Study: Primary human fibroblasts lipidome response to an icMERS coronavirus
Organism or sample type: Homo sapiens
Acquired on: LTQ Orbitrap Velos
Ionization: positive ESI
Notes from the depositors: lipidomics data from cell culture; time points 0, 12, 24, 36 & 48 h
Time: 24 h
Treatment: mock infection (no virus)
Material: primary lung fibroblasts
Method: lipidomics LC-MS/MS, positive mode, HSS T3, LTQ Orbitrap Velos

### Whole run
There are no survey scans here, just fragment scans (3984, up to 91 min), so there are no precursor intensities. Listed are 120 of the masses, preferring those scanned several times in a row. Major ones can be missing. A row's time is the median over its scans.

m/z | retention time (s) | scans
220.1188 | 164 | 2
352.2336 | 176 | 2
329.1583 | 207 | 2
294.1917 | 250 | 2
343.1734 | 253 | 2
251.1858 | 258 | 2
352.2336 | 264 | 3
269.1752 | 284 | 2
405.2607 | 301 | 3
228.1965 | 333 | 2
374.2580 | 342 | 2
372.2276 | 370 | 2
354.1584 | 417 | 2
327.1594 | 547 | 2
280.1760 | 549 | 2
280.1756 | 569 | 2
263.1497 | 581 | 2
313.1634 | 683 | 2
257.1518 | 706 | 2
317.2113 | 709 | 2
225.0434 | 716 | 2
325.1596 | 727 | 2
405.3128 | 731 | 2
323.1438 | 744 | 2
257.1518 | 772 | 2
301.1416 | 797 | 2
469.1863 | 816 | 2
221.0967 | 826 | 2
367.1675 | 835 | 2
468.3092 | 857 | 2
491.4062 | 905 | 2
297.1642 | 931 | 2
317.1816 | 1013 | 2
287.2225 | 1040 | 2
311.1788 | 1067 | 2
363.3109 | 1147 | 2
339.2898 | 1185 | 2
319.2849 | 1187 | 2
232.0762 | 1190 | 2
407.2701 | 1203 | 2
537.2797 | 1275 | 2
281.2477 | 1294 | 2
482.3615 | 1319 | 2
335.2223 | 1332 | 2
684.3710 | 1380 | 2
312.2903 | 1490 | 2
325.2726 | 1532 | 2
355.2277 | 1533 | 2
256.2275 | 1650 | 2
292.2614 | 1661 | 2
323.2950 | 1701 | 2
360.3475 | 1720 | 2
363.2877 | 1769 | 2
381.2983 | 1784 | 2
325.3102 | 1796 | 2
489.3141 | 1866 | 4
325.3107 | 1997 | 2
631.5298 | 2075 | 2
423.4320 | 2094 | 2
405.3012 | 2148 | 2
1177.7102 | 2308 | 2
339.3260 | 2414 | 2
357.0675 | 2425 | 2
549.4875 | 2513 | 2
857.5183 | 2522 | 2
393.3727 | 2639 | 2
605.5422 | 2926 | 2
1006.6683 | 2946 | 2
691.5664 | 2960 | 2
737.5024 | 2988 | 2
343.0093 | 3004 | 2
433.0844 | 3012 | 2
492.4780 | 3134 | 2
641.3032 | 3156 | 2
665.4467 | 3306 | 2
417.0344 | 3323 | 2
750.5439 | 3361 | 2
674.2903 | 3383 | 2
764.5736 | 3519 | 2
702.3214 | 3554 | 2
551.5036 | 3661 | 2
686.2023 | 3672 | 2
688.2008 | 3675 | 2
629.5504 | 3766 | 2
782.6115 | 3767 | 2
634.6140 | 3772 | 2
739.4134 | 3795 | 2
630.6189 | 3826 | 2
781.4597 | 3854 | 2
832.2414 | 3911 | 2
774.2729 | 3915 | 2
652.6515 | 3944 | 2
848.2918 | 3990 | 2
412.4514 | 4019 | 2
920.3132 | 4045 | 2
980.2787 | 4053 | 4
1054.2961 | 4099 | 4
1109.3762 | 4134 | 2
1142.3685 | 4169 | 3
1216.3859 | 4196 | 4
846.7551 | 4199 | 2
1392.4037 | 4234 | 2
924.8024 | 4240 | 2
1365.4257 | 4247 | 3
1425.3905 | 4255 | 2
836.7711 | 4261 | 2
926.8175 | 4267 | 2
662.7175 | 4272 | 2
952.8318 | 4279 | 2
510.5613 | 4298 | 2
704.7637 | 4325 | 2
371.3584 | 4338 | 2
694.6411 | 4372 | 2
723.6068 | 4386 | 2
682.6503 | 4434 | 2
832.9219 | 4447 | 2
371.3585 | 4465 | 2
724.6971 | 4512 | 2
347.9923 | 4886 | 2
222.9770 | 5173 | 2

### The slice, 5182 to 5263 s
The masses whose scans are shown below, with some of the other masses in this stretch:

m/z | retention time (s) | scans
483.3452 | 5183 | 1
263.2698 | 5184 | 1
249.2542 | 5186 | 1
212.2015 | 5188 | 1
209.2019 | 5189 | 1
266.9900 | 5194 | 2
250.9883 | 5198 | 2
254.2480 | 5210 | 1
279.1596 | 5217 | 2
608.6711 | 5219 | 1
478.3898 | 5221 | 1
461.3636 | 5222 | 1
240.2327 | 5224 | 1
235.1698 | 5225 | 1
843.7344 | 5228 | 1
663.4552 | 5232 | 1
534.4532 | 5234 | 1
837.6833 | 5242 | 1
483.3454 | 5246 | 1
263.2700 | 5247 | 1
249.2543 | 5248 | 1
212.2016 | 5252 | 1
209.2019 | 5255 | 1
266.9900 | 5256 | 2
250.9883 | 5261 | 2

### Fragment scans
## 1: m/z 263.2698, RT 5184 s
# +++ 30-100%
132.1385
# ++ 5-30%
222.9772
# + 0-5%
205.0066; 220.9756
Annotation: Tentative composition C14H35N2O2+.
Peak assignments:
- 132.1385 C7H18NO+

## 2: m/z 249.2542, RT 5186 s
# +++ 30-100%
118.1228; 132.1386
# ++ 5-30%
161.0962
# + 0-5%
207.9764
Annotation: By mass alone: 132.1386 C7H18NO+, 118.1228 C6H16NO+. Formula: undetermined. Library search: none.

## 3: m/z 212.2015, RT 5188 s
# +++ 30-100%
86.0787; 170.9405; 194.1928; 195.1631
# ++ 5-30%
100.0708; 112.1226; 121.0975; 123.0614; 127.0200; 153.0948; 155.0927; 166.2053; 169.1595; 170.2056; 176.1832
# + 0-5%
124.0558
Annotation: Tentative composition C13H26NO+. A better scan would help confirm this. Some main peaks are unassigned, so the spectrum may be mixed.

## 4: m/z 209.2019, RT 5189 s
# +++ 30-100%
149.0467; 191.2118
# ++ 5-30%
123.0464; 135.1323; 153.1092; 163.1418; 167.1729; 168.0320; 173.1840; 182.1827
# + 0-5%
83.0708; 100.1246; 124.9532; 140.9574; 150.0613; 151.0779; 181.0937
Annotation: Tentative composition C13H25N2+. A better scan would help confirm this. Some main peaks are unassigned, so the spectrum may be mixed.

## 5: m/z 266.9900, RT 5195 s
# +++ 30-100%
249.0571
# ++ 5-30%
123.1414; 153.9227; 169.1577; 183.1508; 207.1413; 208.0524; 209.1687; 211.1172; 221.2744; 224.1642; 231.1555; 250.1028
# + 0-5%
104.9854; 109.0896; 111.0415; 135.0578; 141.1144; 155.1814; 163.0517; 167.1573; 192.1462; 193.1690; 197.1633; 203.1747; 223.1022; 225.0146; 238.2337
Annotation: Likely inorganic or metal-containing ion. A better scan would help confirm this.

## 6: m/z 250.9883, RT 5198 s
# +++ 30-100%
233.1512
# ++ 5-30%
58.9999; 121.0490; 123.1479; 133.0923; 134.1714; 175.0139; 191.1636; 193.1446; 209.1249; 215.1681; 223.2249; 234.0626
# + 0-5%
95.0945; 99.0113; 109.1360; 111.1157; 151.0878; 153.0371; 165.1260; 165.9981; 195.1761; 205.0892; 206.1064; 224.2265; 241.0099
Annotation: Likely inorganic or metal-containing ion. A better scan would help confirm this.

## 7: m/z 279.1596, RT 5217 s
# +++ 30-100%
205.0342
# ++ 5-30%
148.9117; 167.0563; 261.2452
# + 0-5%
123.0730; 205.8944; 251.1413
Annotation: The ion is C16H23O4+. A better scan would help confirm this. Some main peaks are unassigned, so the spectrum may be mixed.

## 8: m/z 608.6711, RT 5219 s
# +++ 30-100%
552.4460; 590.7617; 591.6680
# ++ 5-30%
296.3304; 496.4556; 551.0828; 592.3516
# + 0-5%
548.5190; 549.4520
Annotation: Tentative composition C41H86NO+.

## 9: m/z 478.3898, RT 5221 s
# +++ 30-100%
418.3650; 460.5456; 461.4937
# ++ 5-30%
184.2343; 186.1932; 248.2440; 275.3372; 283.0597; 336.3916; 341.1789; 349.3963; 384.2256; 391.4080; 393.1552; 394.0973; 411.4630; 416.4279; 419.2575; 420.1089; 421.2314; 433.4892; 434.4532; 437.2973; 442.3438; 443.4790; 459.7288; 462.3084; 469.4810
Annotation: Tentative composition C29H52NO4+. A better scan would help confirm this. Some main peaks are unassigned, so the spectrum may be mixed.

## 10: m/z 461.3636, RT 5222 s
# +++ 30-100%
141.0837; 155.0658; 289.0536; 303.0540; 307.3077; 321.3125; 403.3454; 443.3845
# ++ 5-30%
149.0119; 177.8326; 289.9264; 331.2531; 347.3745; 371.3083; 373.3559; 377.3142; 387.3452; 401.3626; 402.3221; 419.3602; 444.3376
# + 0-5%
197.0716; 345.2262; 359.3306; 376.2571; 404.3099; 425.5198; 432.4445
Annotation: Tentative composition C29H49O4+. A better scan would help confirm this. Some main peaks are unassigned, so the spectrum may be mixed.

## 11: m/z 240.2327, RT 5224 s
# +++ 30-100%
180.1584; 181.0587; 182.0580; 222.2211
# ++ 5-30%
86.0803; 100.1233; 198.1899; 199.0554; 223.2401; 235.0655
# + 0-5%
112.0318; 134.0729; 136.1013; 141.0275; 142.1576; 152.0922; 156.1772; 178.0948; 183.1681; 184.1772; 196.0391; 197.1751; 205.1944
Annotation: Tentative composition C15H30NO+. Some main peaks are unassigned, so the spectrum may be mixed.

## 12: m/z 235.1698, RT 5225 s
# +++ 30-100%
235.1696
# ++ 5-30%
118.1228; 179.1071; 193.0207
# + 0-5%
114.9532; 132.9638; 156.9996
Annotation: Losses from the precursor: C4H8 to 179.1071. Formula: undetermined. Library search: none.

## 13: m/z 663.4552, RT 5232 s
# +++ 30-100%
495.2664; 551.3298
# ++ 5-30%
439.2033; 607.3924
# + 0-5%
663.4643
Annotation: Likely Tris(2,4-di-tert-butylphenyl)phosphate, CC(C)(C)c1ccc(OP(=O)(Oc2ccc(C(C)(C)C)cc2C(C)(C)C)Oc2ccc(C(C)(C)C)cc2C(C)(C)C)c(C(C)(C)C)c1 (C42H63O4P, [M+H]+). Class: Organic phosphoric acids and derivatives.
Structure candidates for C42H63O4P [M+H]+, most likely first:
- Tris(2,4-di-tert-butylphenyl)phosphate, CC(C)(C)c1ccc(OP(=O)(Oc2ccc(C(C)(C)C)cc2C(C)(C)C)Oc2ccc(C(C)(C)C)cc2C(C)(C)C)c(C(C)(C)C)c1, p=0.80
- tris(3,5-ditert-butylphenyl) phosphate, CC(C)(C)c1cc(OP(=O)(Oc2cc(C(C)(C)C)cc(C(C)(C)C)c2)Oc2cc(C(C)(C)C)cc(C(C)(C)C)c2)cc(C(C)(C)C)c1, p=0.04
- something else, p=0.16
Peak assignments:
- 607.3924 C38H56O4P+ (loss of C4H8)
- 551.3298 C34H48O4P+
- 495.2664 C30H40O4P+
- 439.2033 C26H32O4P+

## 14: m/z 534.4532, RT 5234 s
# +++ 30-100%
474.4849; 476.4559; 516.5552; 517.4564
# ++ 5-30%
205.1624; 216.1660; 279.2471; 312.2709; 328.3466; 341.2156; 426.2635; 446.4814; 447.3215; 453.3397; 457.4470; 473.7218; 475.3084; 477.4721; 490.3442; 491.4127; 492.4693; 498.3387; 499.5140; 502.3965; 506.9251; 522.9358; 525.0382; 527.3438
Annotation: Tentative composition C33H60NO4+. A better scan would help confirm this.

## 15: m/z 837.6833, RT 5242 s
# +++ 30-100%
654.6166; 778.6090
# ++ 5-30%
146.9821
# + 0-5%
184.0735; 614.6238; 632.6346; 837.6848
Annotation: Probably SM 42:1;O2, C47H95N2O6P, as [M+Na]+.
Peak assignments:
- 837.6848 precursor
- 778.6090 C44H86NNaO6P+ (loss of C3H9N)
- 146.9821 C2H5NaO4P+

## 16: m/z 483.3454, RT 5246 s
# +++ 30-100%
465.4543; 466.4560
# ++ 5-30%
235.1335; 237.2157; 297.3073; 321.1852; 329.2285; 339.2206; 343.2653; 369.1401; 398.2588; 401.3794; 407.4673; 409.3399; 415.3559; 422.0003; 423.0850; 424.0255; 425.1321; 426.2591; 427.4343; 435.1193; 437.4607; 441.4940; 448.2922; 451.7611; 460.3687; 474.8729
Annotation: The ion is C29H48NaO4+. Another ion of the same compound would help confirm this. Some main peaks are unassigned, so the spectrum may be mixed.

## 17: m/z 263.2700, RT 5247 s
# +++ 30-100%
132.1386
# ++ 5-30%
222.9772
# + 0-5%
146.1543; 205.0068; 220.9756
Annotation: Tentative composition C14H35N2O2+.
Peak assignments:
- 132.1386 C7H18NO+

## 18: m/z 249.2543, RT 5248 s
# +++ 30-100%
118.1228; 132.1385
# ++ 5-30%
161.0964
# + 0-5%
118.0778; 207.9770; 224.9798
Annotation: By mass alone: 132.1385 C7H18NO+, 118.1228 C6H16NO+. Formula: undetermined. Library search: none.

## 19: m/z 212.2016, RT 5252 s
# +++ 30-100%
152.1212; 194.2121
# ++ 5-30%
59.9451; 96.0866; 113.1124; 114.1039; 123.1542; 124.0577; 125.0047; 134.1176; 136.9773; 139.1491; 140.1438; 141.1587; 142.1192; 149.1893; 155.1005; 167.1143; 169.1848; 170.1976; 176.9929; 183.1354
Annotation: Tentative composition C13H26NO+. A better scan would help confirm this. Some main peaks are unassigned, so the spectrum may be mixed.

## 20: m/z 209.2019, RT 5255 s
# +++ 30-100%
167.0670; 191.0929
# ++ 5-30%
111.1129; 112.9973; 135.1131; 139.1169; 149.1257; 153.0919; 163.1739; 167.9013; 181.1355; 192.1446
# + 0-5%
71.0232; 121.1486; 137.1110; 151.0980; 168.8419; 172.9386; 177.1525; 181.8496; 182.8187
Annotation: Tentative composition C13H25N2+. A better scan would help confirm this. Some main peaks are unassigned, so the spectrum may be mixed.

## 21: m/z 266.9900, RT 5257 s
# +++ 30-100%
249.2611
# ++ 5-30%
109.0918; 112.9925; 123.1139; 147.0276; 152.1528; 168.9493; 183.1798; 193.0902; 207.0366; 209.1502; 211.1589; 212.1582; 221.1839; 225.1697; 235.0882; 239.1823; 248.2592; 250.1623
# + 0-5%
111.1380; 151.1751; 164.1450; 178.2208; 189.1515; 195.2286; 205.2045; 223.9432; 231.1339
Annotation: Likely inorganic or metal-containing ion. A better scan would help confirm this.

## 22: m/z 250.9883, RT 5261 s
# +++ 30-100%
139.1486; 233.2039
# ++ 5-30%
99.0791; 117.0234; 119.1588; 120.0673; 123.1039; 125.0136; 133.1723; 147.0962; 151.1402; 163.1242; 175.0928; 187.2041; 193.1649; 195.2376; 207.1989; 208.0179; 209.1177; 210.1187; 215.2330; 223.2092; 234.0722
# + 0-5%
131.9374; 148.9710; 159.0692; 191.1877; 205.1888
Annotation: Likely inorganic or metal-containing ion. A better scan would help confirm this.

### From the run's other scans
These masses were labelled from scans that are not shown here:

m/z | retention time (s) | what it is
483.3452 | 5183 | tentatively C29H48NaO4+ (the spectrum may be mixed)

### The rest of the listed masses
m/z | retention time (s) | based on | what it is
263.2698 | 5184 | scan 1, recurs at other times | tentatively C14H35N2O2+ (perhaps background, or a peak's tail)
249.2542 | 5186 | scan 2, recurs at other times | unknown (perhaps background, or a peak's tail)
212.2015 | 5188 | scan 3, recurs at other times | tentatively C13H26NO+ (the spectrum may be mixed) (perhaps background, or a peak's tail)
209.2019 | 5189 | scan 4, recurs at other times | tentatively C13H25N2+ (the spectrum may be mixed) (perhaps background, or a peak's tail)
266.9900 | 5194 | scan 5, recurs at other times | probably an inorganic or metal-containing ion (perhaps background, or a peak's tail)
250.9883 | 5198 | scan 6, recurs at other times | probably an inorganic or metal-containing ion (perhaps background, or a peak's tail)
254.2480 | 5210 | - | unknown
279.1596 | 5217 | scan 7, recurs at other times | probably C16H23O4+ (the spectrum may be mixed) (perhaps background, or a peak's tail)
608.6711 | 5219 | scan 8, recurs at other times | tentatively C41H86NO+ (perhaps background, or a peak's tail)
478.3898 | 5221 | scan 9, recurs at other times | tentatively C29H52NO4+ (the spectrum may be mixed) (perhaps background, or a peak's tail)
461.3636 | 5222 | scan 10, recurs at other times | tentatively C29H49O4+ (the spectrum may be mixed) (perhaps background, or a peak's tail)
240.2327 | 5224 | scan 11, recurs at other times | tentatively C15H30NO+ (the spectrum may be mixed) (perhaps background, or a peak's tail)
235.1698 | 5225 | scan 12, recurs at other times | unknown (perhaps background, or a peak's tail)
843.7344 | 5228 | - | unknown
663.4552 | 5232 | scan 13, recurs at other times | likely Tris(2,4-di-tert-butylphenyl)phosphate, C42H63O4P [M+H]+, usually a lab contaminant (perhaps background, or a peak's tail)
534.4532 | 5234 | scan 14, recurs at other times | tentatively C33H60NO4+ (perhaps background, or a peak's tail)
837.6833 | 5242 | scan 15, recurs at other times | likely SM 42:1;O2, C47H95N2O6P [M+Na]+ (perhaps background, or a peak's tail)
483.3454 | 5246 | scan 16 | probably C29H48NaO4+ (the spectrum may be mixed)
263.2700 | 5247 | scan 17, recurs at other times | tentatively C14H35N2O2+ (perhaps background, or a peak's tail)
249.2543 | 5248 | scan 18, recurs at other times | unknown (perhaps background, or a peak's tail)
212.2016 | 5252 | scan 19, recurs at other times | tentatively C13H26NO+ (the spectrum may be mixed) (perhaps background, or a peak's tail)
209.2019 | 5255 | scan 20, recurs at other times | tentatively C13H25N2+ (the spectrum may be mixed) (perhaps background, or a peak's tail)
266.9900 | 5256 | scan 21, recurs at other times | probably an inorganic or metal-containing ion (perhaps background, or a peak's tail)
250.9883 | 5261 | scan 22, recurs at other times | probably an inorganic or metal-containing ion (perhaps background, or a peak's tail)